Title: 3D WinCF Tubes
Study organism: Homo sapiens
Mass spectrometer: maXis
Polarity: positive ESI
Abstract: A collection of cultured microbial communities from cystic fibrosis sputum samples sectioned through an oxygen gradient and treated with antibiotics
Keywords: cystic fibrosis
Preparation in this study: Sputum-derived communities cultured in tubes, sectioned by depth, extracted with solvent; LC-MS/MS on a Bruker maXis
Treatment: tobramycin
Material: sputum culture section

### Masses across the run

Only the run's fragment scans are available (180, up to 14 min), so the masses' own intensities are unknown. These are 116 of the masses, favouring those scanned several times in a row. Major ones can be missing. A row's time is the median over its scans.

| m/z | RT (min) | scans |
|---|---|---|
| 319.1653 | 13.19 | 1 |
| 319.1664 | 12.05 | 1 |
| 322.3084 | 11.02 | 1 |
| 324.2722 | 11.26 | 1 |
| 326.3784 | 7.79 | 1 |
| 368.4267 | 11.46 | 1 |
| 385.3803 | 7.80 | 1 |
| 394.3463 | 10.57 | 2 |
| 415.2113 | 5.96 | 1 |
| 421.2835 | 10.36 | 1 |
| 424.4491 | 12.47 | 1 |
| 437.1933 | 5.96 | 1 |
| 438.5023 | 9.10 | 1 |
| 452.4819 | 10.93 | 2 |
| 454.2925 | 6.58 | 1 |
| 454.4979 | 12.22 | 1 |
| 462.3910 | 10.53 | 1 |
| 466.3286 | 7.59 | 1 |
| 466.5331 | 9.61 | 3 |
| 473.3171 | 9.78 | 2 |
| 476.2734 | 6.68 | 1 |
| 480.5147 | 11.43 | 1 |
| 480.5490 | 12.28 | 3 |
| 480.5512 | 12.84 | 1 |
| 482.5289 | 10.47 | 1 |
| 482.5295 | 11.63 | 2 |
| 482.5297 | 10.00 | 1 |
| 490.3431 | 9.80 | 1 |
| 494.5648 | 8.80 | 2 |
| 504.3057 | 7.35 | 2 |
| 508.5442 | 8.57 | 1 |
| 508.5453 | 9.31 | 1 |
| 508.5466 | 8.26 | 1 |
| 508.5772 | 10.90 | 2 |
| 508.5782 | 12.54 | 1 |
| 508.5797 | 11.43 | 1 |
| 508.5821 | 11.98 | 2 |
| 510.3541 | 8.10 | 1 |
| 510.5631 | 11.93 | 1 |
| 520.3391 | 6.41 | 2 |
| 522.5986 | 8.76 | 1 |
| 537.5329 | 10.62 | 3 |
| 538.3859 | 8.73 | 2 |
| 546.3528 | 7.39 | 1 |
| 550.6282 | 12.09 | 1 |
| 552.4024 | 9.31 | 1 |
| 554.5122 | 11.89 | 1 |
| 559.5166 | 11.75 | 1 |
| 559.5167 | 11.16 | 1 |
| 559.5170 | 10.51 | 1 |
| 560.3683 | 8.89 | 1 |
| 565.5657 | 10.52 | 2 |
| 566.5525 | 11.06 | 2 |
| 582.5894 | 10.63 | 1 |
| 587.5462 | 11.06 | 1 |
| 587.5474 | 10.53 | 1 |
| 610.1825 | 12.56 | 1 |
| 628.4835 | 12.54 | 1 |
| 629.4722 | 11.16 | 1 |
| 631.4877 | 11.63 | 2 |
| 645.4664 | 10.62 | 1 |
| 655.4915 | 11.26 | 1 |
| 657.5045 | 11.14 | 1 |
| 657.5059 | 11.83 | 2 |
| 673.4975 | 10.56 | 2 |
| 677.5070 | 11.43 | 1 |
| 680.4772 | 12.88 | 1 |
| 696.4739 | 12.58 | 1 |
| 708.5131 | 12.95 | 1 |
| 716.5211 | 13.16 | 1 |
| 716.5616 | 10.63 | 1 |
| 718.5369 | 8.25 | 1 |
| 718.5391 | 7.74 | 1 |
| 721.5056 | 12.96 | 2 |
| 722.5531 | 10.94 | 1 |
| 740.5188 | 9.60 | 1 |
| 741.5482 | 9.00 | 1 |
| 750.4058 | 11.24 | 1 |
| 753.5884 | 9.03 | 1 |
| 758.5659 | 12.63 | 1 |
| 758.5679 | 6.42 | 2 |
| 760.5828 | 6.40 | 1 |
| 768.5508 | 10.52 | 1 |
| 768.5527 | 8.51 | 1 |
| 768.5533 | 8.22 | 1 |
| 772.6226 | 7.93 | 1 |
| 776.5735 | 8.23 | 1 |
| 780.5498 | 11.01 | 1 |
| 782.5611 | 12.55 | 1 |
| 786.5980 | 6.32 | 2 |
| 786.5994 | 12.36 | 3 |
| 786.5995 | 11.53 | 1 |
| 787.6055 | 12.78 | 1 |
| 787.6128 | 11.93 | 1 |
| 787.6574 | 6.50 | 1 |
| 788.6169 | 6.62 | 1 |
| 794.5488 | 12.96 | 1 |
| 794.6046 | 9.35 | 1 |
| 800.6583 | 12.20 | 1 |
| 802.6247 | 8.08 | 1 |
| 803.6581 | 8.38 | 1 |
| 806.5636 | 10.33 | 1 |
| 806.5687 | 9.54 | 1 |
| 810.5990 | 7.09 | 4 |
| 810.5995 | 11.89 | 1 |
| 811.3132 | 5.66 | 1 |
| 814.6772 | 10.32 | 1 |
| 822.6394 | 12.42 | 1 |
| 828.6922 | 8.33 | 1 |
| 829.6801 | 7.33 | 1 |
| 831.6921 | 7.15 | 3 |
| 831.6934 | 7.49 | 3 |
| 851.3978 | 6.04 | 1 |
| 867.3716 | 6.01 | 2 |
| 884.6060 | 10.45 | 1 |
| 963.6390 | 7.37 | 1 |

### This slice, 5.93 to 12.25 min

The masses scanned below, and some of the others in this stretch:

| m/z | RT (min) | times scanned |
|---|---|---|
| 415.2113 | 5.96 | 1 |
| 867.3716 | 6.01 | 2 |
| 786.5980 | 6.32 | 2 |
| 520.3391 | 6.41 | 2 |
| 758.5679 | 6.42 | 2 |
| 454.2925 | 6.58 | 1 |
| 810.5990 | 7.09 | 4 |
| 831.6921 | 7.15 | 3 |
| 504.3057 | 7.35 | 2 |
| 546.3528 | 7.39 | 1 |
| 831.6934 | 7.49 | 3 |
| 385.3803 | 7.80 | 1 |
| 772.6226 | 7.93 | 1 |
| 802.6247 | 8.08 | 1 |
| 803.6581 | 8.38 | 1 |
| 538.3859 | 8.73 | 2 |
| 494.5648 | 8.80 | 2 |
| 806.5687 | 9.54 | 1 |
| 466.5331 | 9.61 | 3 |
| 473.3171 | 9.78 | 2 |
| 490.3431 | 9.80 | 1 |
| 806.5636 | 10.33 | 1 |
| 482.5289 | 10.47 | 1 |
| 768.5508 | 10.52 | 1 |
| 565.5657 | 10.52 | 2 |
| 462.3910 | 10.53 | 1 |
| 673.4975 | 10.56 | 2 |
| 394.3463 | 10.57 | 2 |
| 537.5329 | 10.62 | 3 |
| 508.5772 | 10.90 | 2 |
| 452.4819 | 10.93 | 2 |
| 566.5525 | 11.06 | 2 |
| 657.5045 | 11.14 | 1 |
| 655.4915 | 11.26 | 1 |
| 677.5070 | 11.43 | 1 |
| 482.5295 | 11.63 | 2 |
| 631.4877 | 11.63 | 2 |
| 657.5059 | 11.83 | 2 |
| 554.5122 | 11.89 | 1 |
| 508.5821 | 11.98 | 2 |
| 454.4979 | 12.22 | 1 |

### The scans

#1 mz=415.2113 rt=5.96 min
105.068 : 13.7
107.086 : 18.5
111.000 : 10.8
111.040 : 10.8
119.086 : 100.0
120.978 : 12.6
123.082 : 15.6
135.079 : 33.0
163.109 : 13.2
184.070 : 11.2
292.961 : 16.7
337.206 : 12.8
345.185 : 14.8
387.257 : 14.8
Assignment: C24H31O6+; most likely C24H30O6 as [M+H]+. No structure assigned. (p = 0.80).
Fragment ions: 135.079 C9H11O+; 119.086 C9H11+; 107.086 C8H11+; 105.068 C8H9+

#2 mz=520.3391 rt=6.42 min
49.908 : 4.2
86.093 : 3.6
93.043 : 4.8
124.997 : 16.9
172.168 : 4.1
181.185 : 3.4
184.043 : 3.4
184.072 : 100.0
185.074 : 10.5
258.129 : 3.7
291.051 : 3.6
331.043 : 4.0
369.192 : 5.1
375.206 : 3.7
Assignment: Tentatively the lipid LPC 18:2 (C26H50NO7P, [M+H]+). (p = 0.58).
Fragment ions: 172.168 C10H22NO+

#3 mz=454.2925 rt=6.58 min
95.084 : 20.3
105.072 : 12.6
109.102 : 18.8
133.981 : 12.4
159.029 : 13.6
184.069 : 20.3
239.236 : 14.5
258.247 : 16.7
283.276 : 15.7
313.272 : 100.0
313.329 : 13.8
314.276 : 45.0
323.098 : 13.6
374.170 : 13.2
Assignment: Ion formula probably C21H45NO7P+.

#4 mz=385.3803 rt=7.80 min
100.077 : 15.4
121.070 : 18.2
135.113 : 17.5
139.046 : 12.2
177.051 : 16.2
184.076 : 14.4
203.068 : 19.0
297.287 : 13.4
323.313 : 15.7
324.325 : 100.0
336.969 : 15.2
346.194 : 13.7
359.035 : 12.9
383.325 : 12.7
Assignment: Ion formula probably C23H49N2O2+. A better scan would help confirm this. Some main peaks are unassigned, so the spectrum may be mixed.

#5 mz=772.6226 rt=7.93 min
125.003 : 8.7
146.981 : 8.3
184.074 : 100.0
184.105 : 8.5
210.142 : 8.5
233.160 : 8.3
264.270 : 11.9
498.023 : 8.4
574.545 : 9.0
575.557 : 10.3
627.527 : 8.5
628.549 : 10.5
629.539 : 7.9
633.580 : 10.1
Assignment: C44H87NO7P+; most likely C44H86NO7P as [M+H]+. No structure assigned. (p = 0.91). Likely class: Glycerophospholipids.
Fragment ions: 633.580 C41H77O4+ (C3H10NO3P lost); 575.557 C42H71+

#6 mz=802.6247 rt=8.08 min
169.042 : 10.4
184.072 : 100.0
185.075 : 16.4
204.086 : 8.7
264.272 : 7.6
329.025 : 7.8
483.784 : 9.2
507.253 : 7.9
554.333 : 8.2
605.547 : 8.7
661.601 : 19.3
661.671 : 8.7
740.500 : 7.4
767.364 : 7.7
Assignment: Ion formula probably C45H89NO8P+. A better scan would help confirm this. (p = 0.64).
Fragment ions: 605.547 C39H73O4+ (C6H16NO4P lost); 204.086 C8H14NO5+

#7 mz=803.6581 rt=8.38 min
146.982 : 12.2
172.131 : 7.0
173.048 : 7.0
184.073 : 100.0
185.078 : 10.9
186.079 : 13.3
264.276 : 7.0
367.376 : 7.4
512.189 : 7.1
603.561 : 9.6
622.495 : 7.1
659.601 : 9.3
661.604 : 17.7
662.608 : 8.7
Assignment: Ion formula probably C45H92N2O7P+.
Fragment ions: 172.131 C9H18NO2+

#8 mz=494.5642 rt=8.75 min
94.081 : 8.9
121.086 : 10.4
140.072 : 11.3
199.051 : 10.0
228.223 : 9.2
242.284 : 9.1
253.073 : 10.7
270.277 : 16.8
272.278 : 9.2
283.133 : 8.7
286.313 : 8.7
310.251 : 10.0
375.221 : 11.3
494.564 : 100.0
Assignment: Ion formula probably C34H72N+. A better scan would help confirm this.

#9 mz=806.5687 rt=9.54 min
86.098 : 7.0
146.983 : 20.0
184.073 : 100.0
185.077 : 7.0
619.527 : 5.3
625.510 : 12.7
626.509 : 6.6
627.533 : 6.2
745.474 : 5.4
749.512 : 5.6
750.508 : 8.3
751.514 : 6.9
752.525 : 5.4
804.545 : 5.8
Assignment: Probably PC 38:6, C46H80NO8P, as [M+H]+. (p = 0.75).
Fragment ions: 752.525 C42H75NO8P+ (C4H6 lost); 750.508 C42H73NO8P+ (C4H8 lost); 749.512 C43H74O8P+ (C3H7N lost); 627.533 C41H71O4+ (C5H10NO4P lost); 619.527 C39H71O5+ (C7H10NO3P lost); 146.983 C4H4O4P+

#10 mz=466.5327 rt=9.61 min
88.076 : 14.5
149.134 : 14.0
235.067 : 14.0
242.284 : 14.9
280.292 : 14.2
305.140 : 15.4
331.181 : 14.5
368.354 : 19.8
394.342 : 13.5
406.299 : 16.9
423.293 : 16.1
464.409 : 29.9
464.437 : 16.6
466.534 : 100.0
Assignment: Ion formula probably C32H68N+. A better scan would help confirm this. Some main peaks are unassigned, so the spectrum may be mixed.

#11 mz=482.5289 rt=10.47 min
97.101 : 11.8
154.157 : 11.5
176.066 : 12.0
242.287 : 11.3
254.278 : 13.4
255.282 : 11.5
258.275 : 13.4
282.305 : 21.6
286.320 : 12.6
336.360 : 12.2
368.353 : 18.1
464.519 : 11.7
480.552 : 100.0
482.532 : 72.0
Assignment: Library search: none. Formula: undetermined. Mass differences fit H2O to 464.519. Fragments with one fitting formula: 97.101 C7H13+.

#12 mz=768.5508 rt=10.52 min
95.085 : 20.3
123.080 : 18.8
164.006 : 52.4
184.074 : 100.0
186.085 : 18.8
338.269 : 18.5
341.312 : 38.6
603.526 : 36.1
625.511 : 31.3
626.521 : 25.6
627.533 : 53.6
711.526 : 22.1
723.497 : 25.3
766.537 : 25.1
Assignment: Ion formula probably C43H79NO8P+. (p = 0.58).
Fragment ions: 723.497 C41H72O8P+ (C2H7N lost); 711.526 C41H76O7P+ (C2H3NO lost); 627.533 C41H71O4+ (C2H8NO4P lost); 626.521 C37H73NO4P+ (C6H6O4 lost); 338.269 C20H36NO3+; 123.080 C8H11O+; 95.085 C7H11+

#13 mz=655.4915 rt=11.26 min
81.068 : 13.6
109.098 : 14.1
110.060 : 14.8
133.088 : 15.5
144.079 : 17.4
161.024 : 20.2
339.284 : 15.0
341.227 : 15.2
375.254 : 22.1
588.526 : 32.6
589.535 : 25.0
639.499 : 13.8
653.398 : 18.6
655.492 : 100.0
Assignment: Ion formula probably C39H68NaO6+. This spectrum alone may not be enough to confirm it.

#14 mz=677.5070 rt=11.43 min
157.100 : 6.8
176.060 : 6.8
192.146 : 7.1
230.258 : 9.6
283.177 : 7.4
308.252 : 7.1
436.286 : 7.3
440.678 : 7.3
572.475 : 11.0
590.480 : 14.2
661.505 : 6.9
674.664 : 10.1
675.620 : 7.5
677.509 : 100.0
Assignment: Ion formula probably C37H70N2NaO7+. Another ion of the same compound would help confirm this.

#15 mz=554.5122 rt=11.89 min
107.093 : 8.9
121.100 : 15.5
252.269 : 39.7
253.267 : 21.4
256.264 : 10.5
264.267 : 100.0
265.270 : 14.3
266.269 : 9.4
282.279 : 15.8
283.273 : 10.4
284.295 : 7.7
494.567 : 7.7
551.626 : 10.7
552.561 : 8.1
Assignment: Probably Cer 34:1;O3, C34H67NO4, as [M+H]+. (p = 0.75).
Fragment ions: 284.295 C18H38NO+; 282.279 C18H36NO+; 264.267 C18H34N+; 256.264 C16H34NO+; 252.269 C17H34N+; 121.100 C9H13+

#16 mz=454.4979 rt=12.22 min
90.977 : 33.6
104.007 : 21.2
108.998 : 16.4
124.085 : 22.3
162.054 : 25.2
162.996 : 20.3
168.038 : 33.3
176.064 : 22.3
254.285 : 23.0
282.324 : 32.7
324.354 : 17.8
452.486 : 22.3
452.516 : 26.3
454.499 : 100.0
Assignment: Ion formula probably C30H64NO+. A better scan would help confirm this. Some main peaks are unassigned, so the spectrum may be mixed.

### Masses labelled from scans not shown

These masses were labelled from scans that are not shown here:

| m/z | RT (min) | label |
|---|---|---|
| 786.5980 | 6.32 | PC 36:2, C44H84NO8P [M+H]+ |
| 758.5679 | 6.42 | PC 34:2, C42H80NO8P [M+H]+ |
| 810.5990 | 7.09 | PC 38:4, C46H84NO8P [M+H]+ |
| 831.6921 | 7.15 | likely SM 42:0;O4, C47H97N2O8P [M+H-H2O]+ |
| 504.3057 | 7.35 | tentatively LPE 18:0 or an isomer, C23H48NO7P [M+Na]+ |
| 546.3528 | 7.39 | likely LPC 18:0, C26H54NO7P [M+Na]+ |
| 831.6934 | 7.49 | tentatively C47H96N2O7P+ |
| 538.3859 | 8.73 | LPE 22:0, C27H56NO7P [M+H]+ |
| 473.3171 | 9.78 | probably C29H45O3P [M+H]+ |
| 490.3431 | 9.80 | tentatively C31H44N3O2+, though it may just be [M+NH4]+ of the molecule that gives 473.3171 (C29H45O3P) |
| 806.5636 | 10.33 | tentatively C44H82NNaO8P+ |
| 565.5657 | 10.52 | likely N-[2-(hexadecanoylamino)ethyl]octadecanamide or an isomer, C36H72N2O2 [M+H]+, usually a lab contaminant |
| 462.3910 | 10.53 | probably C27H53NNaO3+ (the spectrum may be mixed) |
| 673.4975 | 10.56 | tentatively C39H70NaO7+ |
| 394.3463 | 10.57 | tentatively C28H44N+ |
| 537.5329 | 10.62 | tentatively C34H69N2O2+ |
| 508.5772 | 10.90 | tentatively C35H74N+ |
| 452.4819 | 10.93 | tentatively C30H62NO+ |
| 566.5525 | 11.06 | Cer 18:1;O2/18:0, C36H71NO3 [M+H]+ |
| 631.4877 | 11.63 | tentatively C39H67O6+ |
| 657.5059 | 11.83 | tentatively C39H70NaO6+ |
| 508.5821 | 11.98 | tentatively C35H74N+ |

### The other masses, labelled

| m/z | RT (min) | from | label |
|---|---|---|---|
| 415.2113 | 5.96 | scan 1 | probably C24H30O6 [M+H]+ |
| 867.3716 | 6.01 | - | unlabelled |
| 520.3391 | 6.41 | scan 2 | tentatively LPC 18:2, C26H50NO7P [M+H]+ |
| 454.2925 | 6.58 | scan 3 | tentatively C21H45NO7P+ |
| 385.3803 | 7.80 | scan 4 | tentatively C23H49N2O2+ (the spectrum may be mixed) |
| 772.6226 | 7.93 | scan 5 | probably C44H86NO7P [M+H]+ |
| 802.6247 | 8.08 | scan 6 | tentatively C45H89NO8P+ |
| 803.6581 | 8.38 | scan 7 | tentatively C45H92N2O7P+ |
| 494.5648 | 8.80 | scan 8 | tentatively C34H72N+ |
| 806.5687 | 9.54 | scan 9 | likely PC 38:6, C46H80NO8P [M+H]+ |
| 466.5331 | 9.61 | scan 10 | tentatively C32H68N+ (the spectrum may be mixed) |
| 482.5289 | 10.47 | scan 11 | unlabelled |
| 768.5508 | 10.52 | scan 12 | tentatively C43H79NO8P+ |
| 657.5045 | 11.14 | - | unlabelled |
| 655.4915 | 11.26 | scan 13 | tentatively C39H68NaO6+ |
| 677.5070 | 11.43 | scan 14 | tentatively C37H70N2NaO7+ |
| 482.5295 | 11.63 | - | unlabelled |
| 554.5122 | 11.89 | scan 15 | likely Cer 34:1;O3, C34H67NO4 [M+H]+ |
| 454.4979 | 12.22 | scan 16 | tentatively C30H64NO+ (the spectrum may be mixed) |